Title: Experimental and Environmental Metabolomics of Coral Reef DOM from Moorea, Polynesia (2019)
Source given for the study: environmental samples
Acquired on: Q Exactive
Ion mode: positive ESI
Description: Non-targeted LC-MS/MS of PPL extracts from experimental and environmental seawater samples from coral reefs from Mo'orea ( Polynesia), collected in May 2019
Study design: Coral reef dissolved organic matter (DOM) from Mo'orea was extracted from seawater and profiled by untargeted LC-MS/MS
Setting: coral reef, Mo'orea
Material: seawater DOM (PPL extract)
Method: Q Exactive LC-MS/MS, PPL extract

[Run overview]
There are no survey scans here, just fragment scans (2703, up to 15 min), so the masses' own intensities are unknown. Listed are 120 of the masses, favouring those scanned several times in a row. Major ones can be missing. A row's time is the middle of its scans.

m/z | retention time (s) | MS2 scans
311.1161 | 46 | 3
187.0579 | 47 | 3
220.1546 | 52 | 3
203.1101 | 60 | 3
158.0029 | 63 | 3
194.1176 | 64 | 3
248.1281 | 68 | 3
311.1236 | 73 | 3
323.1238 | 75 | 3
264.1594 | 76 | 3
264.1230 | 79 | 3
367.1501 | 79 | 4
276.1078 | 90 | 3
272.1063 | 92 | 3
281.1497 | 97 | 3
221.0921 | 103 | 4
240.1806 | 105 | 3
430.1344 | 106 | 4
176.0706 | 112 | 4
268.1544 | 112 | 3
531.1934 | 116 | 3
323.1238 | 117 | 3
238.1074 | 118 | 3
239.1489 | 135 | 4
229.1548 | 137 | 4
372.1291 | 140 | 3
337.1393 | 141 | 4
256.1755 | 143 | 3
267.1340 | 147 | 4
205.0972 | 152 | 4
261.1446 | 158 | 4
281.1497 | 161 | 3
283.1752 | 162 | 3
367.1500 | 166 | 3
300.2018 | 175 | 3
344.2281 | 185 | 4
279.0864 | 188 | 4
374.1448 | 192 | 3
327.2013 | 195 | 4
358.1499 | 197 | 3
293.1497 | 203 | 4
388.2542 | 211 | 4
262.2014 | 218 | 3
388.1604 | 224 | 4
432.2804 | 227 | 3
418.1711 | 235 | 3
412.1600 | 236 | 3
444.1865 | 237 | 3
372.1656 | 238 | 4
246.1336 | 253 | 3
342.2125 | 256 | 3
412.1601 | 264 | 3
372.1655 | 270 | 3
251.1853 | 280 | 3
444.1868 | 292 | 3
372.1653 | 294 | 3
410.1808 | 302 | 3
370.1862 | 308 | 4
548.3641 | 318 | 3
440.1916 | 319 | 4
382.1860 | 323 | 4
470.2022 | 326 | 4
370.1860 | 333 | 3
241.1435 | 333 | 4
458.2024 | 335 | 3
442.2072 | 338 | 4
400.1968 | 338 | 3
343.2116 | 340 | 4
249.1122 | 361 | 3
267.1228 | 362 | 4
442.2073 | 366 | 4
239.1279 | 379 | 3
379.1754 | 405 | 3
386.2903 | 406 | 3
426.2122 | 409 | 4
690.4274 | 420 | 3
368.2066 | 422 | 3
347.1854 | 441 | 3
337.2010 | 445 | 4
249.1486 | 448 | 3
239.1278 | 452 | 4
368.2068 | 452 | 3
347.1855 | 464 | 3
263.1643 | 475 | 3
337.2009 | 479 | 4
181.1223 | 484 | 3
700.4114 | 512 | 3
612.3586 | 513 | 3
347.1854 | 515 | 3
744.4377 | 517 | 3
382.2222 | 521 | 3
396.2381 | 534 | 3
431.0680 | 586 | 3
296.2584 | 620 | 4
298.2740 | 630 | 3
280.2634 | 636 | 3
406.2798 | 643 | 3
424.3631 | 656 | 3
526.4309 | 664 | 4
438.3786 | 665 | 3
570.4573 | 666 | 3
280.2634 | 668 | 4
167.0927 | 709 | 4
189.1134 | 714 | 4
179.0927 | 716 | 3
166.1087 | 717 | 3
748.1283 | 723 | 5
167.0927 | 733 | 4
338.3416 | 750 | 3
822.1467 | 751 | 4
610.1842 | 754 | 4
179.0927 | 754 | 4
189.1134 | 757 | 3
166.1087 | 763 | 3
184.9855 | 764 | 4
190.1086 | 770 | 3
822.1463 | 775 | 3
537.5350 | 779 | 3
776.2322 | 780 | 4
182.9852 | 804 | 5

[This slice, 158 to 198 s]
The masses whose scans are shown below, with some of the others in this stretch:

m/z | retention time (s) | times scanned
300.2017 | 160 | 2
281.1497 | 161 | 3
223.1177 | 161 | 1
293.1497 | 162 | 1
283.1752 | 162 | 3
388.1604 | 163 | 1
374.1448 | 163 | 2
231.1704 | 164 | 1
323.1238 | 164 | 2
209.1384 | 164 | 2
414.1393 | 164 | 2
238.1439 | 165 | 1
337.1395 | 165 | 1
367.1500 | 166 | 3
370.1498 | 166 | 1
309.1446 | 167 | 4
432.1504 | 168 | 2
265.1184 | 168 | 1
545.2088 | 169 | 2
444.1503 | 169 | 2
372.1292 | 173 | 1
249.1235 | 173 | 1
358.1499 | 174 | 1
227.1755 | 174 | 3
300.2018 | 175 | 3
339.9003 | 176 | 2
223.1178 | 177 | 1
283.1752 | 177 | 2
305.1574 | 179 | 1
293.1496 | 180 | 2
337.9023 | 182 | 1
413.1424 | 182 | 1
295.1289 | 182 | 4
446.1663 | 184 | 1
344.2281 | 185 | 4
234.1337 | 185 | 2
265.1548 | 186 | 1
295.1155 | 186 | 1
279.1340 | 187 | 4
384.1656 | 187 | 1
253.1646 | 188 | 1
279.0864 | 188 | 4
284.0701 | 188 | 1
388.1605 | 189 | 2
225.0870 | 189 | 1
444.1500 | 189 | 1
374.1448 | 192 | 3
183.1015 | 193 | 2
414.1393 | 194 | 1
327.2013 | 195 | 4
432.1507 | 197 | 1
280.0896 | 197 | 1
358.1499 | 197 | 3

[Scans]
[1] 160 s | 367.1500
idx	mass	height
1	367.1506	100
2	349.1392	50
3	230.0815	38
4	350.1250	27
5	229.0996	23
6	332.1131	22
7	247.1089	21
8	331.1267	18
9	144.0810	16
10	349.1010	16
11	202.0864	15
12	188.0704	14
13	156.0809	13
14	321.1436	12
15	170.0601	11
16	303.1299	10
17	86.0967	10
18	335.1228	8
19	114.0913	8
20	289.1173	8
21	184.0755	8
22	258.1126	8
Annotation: Likely formula C17H22N2O7 ([M+H]+, ion C17H23N2O7+). Confidence 0.93.
Peaks: 367.1506: precursor; 349.1392: C17H21N2O6+ (H2O lost); 332.1131: C17H18NO6+ (H2O + NH3 lost); 258.1126: C15H16NO3+; 230.0815: C13H12NO3+; 202.0864: C12H12NO2+; 188.0704: C11H10NO2+; 184.0755: C12H10NO+; 170.0601: C11H8NO+; 156.0809: C11H10N+; 144.0810: C10H10N+; 114.0913: C6H12NO+; 86.0967: C5H12N+

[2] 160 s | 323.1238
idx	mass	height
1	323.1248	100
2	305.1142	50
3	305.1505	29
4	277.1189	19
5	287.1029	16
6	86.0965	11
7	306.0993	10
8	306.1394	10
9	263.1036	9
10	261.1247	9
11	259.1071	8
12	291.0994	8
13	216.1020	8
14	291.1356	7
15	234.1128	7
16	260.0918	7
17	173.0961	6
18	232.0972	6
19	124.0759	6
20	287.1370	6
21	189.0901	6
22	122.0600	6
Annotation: Composition C15H19N2O6+; not identified further. Confidence 0.99.
Peaks: 323.1248: precursor; 305.1142: C15H17N2O5+ (H2O lost); 287.1029: C15H15N2O4+ (2 H2O lost); 277.1189: C14H17N2O4+ (CH2O2 lost); 263.1036: C13H15N2O4+ (C2H4O2 lost); 260.0918: C14H14NO4+ (CH5NO2 lost); 259.1071: C14H15N2O3+ (CH2O2 + H2O lost); 234.1128: C13H16NO3+ (C2H3NO3 lost); 232.0972: C13H14NO3+ (C2H5NO3 lost); 216.1020: C13H14NO2+; 189.0901: C12H13O2+; 173.0961: C12H13O+; 124.0759: C7H10NO+; 122.0600: C7H8NO+; 86.0965: C5H12N+

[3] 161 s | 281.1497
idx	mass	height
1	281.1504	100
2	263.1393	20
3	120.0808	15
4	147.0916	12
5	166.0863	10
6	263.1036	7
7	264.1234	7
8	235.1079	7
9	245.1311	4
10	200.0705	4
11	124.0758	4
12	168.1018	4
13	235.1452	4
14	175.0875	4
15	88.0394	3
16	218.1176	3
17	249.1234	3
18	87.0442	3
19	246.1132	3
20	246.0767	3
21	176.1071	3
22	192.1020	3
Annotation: Tentative composition C14H21N2O4+. Confidence 0.79.
Peaks: 281.1504: precursor; 264.1234: C14H18NO4+ (NH3 lost); 263.1393: C14H19N2O3+ (H2O lost); 249.1234: C13H17N2O3+ (CH4O lost); 246.1132: C14H16NO3+ (H2O + NH3 lost); 235.1452: C13H19N2O2+ (CH2O2 lost); 235.1079: C12H15N2O3+ (C2H6O lost); 218.1176: C13H16NO2+ (CH5NO2 lost); 200.0705: C12H10NO2+; 192.1020: C11H14NO2+ (C3H7NO2 lost); 176.1071: C11H14NO+; 175.0875: C10H11N2O+; 168.1018: C9H14NO2+; 166.0863: C9H12NO2+; 147.0916: C9H11N2+; 124.0758: C7H10NO+; 120.0808: C8H10N+; 88.0394: C3H6NO2+; 87.0442: C4H7O2+

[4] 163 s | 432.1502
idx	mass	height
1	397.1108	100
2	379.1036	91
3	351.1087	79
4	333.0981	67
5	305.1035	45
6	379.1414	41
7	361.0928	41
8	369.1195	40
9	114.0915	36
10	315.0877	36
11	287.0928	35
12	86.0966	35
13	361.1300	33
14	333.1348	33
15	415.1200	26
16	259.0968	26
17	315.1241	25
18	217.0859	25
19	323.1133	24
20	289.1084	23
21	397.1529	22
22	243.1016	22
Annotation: Composition C18H26NO11+; not identified further.

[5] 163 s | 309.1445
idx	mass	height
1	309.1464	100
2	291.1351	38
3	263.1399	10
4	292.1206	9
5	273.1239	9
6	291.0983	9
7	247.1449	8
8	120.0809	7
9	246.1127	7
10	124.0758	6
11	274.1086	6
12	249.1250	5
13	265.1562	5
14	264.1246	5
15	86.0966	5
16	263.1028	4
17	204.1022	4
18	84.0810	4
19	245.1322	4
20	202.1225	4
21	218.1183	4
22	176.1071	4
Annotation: Likely formula C15H20N2O5 ([M+H]+, ion C15H21N2O5+).

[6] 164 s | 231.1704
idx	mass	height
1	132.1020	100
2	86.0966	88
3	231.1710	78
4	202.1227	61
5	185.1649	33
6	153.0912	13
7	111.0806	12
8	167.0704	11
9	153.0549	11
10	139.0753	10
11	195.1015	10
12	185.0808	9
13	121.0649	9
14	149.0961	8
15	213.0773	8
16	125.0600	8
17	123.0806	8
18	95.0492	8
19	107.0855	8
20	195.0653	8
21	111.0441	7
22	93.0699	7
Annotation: Likely formula C11H22N2O3 ([M+H]+, ion C11H23N2O3+). A better scan would help confirm this. Confidence 0.92.
Peaks: 231.1710: precursor; 185.1649: C10H21N2O+ (CH2O2 lost); 153.0912: C9H13O2+; 149.0961: C10H13O+; 139.0753: C8H11O2+; 132.1020: C6H14NO2+ (C5H9NO lost); 125.0600: C7H9O2+; 123.0806: C8H11O+; 121.0649: C8H9O+; 111.0806: C7H11O+; 111.0441: C6H7O2+; 107.0855: C8H11+; 95.0492: C6H7O+; 93.0699: C7H9+; 86.0966: C5H12N+

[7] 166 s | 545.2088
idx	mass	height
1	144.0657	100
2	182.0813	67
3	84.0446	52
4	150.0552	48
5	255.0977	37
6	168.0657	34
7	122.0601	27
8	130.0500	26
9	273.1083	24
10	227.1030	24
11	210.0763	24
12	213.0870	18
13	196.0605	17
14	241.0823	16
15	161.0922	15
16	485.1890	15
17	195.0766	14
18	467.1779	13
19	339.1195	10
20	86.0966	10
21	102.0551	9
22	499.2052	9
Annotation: Tentative composition C22H33N4O12+. Confidence 0.89.
Peaks: 499.2052: C21H31N4O10+ (CH2O2 lost); 485.1890: C20H29N4O10+ (C2H4O2 lost); 467.1779: C20H27N4O9+ (C2H6O3 lost); 339.1195: C15H19N2O7+; 273.1083: C11H17N2O6+; 255.0977: C11H15N2O5+; 241.0823: C10H13N2O5+; 227.1030: C10H15N2O4+; 213.0870: C9H13N2O4+; 210.0763: C10H12NO4+; 196.0605: C9H10NO4+; 195.0766: C9H11N2O3+; 182.0813: C9H12NO3+; 168.0657: C8H10NO3+; 161.0922: C6H13N2O3+; 150.0552: C8H8NO2+; 144.0657: C6H10NO3+; 130.0500: C5H8NO3+; 122.0601: C7H8NO+; 102.0551: C4H8NO2+; 86.0966: C5H12N+; 84.0446: C4H6NO+

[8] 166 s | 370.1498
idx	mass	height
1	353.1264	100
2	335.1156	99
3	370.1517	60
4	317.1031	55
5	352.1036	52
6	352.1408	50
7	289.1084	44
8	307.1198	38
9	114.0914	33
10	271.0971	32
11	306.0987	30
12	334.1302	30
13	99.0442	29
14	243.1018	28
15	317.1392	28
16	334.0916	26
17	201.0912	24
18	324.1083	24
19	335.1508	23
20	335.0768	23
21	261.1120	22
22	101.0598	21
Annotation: Composition C17H24NO8+; not identified further.

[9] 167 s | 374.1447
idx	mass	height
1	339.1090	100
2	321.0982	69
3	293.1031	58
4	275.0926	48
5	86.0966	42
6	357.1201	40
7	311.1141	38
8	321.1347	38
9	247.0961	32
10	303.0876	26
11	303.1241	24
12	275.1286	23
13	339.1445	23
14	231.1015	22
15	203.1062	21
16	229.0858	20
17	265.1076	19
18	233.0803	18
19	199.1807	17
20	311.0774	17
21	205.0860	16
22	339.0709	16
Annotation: Composition C16H24NO9+; not identified further.

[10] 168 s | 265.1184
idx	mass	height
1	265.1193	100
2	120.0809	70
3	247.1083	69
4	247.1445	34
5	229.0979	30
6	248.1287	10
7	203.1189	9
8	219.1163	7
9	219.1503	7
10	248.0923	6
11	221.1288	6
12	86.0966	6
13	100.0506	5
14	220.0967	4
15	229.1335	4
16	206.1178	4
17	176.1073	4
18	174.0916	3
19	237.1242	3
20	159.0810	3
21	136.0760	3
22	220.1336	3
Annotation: Composition C13H17N2O4+; not identified further. A better scan would help confirm this. Confidence 0.97.
Peaks: 265.1193: precursor; 248.0923: C13H14NO4+ (NH3 lost); 247.1083: C13H15N2O3+ (H2O lost); 237.1242: C12H17N2O3+ (CO lost); 229.0979: C13H13N2O2+ (2 H2O lost); 221.1288: C12H17N2O2+ (CO2 lost); 220.0967: C12H14NO3+ (CH3NO lost); 206.1178: C12H16NO2+ (CHNO2 lost); 203.1189: C12H15N2O+ (CH2O3 lost); 176.1073: C11H14NO+ (C2H3NO3 lost); 174.0916: C11H12NO+ (C2H5NO3 lost); 159.0810: C11H11O+; 136.0760: C8H10NO+; 120.0809: C8H10N+; 86.0966: C5H12N+

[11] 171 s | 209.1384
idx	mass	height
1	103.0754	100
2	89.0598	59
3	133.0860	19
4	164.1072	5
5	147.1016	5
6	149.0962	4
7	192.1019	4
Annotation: [M+H]+ of C9H20O5, probably COCCOCCOCCOCCO. Confidence 0.81.
Peaks: 147.1016: C7H15O3+ (*CCOCCOCCOC); 133.0860: C6H13O3+ (C3H8O2 lost); 103.0754: C5H11O2+ (*CCOCCOC); 89.0598: C4H9O2+
Ranked candidates for C9H20O5 [M+H]+: COCCOCCOCCOCCO (81%); something else (19%)

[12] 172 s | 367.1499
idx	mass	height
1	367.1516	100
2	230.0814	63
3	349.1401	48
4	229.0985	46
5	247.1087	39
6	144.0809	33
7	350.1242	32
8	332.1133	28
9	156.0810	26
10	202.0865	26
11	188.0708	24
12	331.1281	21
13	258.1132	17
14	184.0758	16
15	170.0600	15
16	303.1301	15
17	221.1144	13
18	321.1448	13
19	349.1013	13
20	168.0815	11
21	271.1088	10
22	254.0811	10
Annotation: [M+H]+ of C17H22N2O7; best candidate, uncertain: Tryptophan 2-C-mannoside, NC(Cc1c(C2OC(CO)C(O)C(O)C2O)[nH]c2ccccc12)C(=O)O. Confidence 0.57.
Peaks: 367.1516: precursor; 350.1242: C17H20NO7+ (NH3 lost); 349.1401: C17H21N2O6+ (H2O lost); 332.1133: C17H18NO6+ (H2O + NH3 lost); 331.1281: C17H19N2O5+ (2 H2O lost); 321.1448: C16H21N2O5+ (CH2O2 lost); 271.1088: C15H15N2O3+; 258.1132: C15H16NO3+; 254.0811: C15H12NO3+; 247.1087: C13H15N2O3+; 230.0814: C13H12NO3+; 202.0865: C12H12NO2+; 188.0708: C11H10NO2+; 184.0758: C12H10NO+; 170.0600: C11H8NO+; 168.0815: C12H10N+; 156.0810: C11H10N+; 144.0809: C10H10N+
Ranked candidates for C17H22N2O7 [M+H]+: Tryptophan 2-C-mannoside, NC(Cc1c(C2OC(CO)C(O)C(O)C2O)[nH]c2ccccc12)C(=O)O (57%); O=C(O)C1Cc2c([nH]c3ccccc23)C(C(O)C(O)C(O)C(O)CO)N1 (10%); 1-beta-D-Glucopyranosyl-L-tryptophan, NC(Cc1cn(C2OC(CO)C(O)C(O)C2O)c2ccccc12)C(=O)O (6%); something else (27%)

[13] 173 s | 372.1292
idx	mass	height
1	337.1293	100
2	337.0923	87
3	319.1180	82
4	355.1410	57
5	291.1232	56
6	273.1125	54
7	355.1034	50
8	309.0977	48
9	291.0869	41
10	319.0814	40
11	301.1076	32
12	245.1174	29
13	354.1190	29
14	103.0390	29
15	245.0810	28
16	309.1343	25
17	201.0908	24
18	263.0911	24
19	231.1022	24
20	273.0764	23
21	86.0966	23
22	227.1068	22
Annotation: Composition C16H22NO9+; not identified further. Confidence 1.00.
Peaks: 355.1034: C16H19O9+ (NH3 lost); 354.1190: C16H20NO8+ (H2O lost); 337.0923: C16H17O8+ (H2O + NH3 lost); 319.0814: C16H15O7+ (2 H2O + NH3 lost); 309.0977: C15H17O7+ (CH5NO2 lost); 291.0869: C15H15O6+; 273.0764: C15H13O5+; 263.0911: C14H15O5+; 245.1174: C15H17O3+; 245.0810: C14H13O4+; 231.1022: C14H15O3+; 227.1068: C15H15O2+; 201.0908: C13H13O2+; 103.0390: C4H7O3+

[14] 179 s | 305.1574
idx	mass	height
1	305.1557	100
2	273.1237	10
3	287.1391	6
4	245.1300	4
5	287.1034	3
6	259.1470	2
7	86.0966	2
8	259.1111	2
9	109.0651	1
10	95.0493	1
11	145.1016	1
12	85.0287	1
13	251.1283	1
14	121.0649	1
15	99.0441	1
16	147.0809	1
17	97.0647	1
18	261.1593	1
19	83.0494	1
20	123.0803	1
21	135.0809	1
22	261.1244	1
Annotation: Low-mass fragments fit 145.1016 C11H13+, 135.0809 C9H11O+, 123.0803 C8H11O+, 121.0649 C8H9O+, 109.0651 C7H9O+, 99.0441 C5H7O2+, 97.0647 C6H9O+, 95.0493 C6H7O+, 86.0966 C5H12N+, 85.0287 C4H5O2+, 83.0494 C5H7O+. No confident formula. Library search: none.

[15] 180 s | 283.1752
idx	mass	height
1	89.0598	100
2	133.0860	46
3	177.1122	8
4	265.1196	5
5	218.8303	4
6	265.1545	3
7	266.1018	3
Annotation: C12H26O7, [M+H]+: Hexaethylene glycol or an isomer (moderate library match). OCCOCCOCCOCCOCCOCCO.
Peaks: 177.1122: C8H17O4+; 133.0860: C6H13O3+; 89.0598: C4H9O2+

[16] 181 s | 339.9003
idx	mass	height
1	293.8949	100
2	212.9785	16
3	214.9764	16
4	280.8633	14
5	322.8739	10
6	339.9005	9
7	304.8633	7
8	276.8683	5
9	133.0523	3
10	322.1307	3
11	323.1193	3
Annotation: Reads as inorganic or metal-containing ion. Confidence 0.80.

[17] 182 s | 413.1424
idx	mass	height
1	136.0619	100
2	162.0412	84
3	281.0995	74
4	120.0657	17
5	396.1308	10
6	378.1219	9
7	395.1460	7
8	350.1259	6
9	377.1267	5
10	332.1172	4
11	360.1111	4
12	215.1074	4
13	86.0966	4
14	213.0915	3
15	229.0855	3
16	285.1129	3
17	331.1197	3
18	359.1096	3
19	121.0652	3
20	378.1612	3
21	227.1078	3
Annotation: [M+H]+ of C15H20N6O8, probably N6-Threonylcarbamoyladenosine, CC(O)C(NC(=O)Nc1ncnc2c1ncn2C1OC(CO)C(O)C1O)C(=O)O. Confidence 0.73.
Peaks: 281.0995: C10H13N6O4+ (*n1cnc2c(NC(=O)NC(C(=O)O)C(C)O)ncnc21); 162.0412: C6H4N5O+; 136.0619: C5H6N5+ protonated adenine; 120.0657: C4H10NO3+ (*NC(C(=O)O)C(C)O)
Ranked candidates for C15H20N6O8 [M+H]+: N6-Threonylcarbamoyladenosine, CC(O)C(NC(=O)Nc1ncnc2c1ncn2C1OC(CO)C(O)C1O)C(=O)O (73%); something else (27%)

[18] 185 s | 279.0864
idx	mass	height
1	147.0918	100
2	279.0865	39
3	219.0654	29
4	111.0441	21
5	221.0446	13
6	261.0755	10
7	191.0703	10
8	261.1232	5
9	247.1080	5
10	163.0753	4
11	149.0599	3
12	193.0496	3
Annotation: Tentative composition C14H15O6+.

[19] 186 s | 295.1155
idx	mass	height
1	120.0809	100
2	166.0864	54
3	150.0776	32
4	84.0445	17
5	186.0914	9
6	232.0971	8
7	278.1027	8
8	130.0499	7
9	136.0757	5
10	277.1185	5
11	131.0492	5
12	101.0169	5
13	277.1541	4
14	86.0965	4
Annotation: Likely formula C11H14N6O4 ([M+H]+, ion C11H15N6O4+). A better scan would help confirm this. Confidence 0.80.
Peaks: 150.0776: C6H8N5+; 136.0757: C8H10NO+; 130.0499: C5H8NO3+; 120.0809: C8H10N+; 84.0445: C4H6NO+
Ranked candidates for C11H14N6O4 [M+H]+: COC(=O)C(NC(=O)Nc1ncnc2nc[nH]c12)C(C)O (in silico) (15%); something else (85%)

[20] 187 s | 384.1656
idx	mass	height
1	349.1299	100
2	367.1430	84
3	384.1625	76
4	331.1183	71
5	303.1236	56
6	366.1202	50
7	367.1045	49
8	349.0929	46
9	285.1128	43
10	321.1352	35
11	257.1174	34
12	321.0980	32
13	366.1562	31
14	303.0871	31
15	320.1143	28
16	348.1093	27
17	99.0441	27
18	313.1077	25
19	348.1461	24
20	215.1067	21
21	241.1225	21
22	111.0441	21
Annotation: Mass differences fit H2O to 366.1562. Low-mass fragments fit 111.0441 C6H7O2+, 99.0441 C5H7O2+. No confident formula. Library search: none.

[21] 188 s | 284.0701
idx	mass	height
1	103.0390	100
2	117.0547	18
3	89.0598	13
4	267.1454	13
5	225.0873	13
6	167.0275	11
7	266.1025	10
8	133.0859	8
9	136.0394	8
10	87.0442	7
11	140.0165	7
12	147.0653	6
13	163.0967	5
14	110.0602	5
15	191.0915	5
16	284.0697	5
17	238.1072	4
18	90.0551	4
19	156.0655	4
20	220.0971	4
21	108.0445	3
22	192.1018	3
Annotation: Likely formula C11H13N3O4S ([M+H]+, ion C11H14N3O4S+). Confidence 0.82.
Peaks: 284.0697: precursor; 225.0873: C10H13N2O4+ (CHNS lost); 167.0275: C7H7N2OS+; 147.0653: C6H11O4+; 140.0165: C6H6NOS+; 136.0394: C7H6NO2+; 117.0547: C5H9O3+; 110.0602: C6H8NO+; 103.0390: C4H7O3+; 89.0598: C4H9O2+; 87.0442: C4H7O2+

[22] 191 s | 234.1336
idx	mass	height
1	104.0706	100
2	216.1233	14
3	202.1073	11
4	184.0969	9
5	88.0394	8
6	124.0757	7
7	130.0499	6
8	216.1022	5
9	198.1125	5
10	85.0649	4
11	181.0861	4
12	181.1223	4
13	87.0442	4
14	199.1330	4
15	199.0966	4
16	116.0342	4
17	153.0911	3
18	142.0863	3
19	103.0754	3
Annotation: [M+H]+ of C10H19NO5; best candidate, uncertain: Methyl pantothenate, COC(=O)CCNC(=O)C(O)C(C)(C)CO. Confidence 0.63. Class: Carboxylic acids and derivatives.
Peaks: 216.1233: C10H18NO4+ (H2O lost); 202.1073: C9H16NO4+ (CH4O lost); 199.0966: C10H15O4+ (H2O + NH3 lost); 198.1125: C10H16NO3+ (2 H2O lost); 184.0969: C9H14NO3+; 181.0861: C10H13O3+ (2 H2O + NH3 lost); 130.0499: C5H8NO3+; 124.0757: C7H10NO+; 104.0706: C4H10NO2+; 88.0394: C3H6NO2+; 87.0442: C4H7O2+; 85.0649: C5H9O+
Ranked candidates for C10H19NO5 [M+H]+: Methyl pantothenate, COC(=O)CCNC(=O)C(O)C(C)(C)CO (63%); something else (37%)

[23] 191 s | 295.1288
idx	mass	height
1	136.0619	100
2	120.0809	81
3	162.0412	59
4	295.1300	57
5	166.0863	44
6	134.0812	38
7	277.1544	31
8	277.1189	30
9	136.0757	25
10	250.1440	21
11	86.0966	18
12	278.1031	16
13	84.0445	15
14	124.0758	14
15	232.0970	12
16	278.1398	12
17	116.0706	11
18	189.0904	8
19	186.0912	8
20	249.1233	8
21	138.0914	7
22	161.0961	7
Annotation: Likely formula C14H18N2O5 ([M+H]+, ion C14H19N2O5+). Confidence 0.83. Class: Carboxylic acids and derivatives.
Peaks: 295.1300: precursor; 278.1031: C14H16NO5+ (NH3 lost); 277.1189: C14H17N2O4+ (H2O lost); 249.1233: C13H17N2O3+ (CH2O2 lost); 232.0970: C13H14NO3+ (CH5NO2 lost); 189.0904: C12H13O2+; 186.0912: C12H12NO+; 166.0863: C9H12NO2+; 161.0961: C11H13O+; 138.0914: C8H12NO+; 136.0757: C8H10NO+; 134.0812: C5H12NO3+; 124.0758: C7H10NO+; 120.0809: C8H10N+; 116.0706: C5H10NO2+; 86.0966: C5H12N+; 84.0445: C4H6NO+
Ranked candidates for C14H18N2O5 [M+H]+: Glutamylphenylalanine, NC(CCC(=O)NC(Cc1ccccc1)C(=O)O)C(=O)O (25%); something else (75%)

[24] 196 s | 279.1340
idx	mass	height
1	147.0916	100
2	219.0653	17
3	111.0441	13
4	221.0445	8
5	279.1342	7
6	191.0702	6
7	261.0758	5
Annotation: [M+H]+ of C14H18N2O4; best candidate, uncertain: alpha-ribazole, Cc1cc2ncn(C3OC(CO)C(O)C3O)c2cc1C. Confidence 0.68.
Peaks: 279.1342: precursor; 219.0653: C12H11O4+ (C2H8N2 lost); 191.0702: C11H11O3+ (C3H8N2O lost); 147.0916: C9H11N2+; 111.0441: C6H7O2+
Ranked candidates for C14H18N2O4 [M+H]+: alpha-ribazole, Cc1cc2ncn(C3OC(CO)C(O)C3O)c2cc1C (68%); something else (32%)

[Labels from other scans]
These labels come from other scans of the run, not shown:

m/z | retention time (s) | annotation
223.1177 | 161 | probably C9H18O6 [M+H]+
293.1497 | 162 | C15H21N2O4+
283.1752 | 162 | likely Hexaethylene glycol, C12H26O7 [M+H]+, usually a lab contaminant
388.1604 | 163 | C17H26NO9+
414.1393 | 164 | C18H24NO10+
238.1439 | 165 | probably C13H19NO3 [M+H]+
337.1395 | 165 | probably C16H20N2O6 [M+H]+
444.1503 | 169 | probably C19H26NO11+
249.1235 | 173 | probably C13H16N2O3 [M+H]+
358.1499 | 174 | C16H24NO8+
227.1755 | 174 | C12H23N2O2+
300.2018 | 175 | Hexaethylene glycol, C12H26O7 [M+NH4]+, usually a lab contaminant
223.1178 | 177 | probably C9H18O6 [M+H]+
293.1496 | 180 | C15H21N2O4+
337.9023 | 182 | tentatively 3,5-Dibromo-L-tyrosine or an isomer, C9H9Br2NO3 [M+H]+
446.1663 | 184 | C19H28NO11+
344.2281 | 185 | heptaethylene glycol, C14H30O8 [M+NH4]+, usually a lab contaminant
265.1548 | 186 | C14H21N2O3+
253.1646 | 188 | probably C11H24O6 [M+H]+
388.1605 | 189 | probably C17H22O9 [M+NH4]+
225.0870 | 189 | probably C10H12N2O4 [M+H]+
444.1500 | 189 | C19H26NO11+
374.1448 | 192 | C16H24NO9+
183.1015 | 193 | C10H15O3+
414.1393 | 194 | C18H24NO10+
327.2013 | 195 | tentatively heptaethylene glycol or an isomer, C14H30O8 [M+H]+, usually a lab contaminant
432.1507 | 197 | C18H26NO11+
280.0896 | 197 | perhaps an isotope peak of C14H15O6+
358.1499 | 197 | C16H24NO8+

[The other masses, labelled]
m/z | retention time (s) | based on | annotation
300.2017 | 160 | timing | probably [M+NH4]+ of the molecule that gives 283.1752 (likely Hexaethylene glycol), usually a lab contaminant
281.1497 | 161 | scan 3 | tentatively C14H21N2O4+
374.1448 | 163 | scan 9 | probably C16H24NO9+
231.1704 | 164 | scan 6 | probably C11H22N2O3 [M+H]+
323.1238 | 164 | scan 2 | C15H19N2O6+
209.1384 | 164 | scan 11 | likely COCCOCCOCCOCCO, C9H20O5 [M+H]+, usually a lab contaminant
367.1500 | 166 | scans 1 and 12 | tentatively Tryptophan 2-C-mannoside, C17H22N2O7 [M+H]+
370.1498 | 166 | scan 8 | probably C17H24NO8+
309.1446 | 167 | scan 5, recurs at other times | probably C15H20N2O5 [M+H]+ (perhaps background, or a peak's tail)
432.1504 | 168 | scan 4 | probably C18H26NO11+
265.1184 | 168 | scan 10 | probably C13H17N2O4+
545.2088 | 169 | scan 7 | tentatively C22H33N4O12+
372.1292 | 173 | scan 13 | C16H22NO9+
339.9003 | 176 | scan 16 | probably an inorganic or metal-containing ion
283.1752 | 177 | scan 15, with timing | probably [M+H]+ of the molecule that gives 300.2018 (Hexaethylene glycol), usually a lab contaminant
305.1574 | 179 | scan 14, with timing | probably [M+Na]+ of the molecule that gives 300.2018 (Hexaethylene glycol), usually a lab contaminant
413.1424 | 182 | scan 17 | likely N6-Threonylcarbamoyladenosine, C15H20N6O8 [M+H]+
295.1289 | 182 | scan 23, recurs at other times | probably C14H18N2O5 [M+H]+ (perhaps background, or a peak's tail)
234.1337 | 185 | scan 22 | tentatively Methyl pantothenate, C10H19NO5 [M+H]+
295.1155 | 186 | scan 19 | probably C11H14N6O4 [M+H]+
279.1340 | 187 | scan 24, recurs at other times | tentatively alpha-ribazole, C14H18N2O4 [M+H]+ (perhaps background, or a peak's tail)
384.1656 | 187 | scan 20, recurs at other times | no label (perhaps background, or a peak's tail)
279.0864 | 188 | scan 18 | tentatively C14H15O6+
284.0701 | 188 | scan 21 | probably C11H13N3O4S [M+H]+

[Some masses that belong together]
- At 162 s, 2 masses probably come from one molecule, likely Hexaethylene glycol (C12H26O7), usually a lab contaminant: 283.1752 [M+H]+ and 300.2017 [M+NH4]+.
- At 175 s, 3 masses probably come from one molecule, Hexaethylene glycol (C12H26O7), usually a lab contaminant: 300.2018 [M+NH4]+, 283.1752 [M+H]+ and 305.1574 [M+Na]+.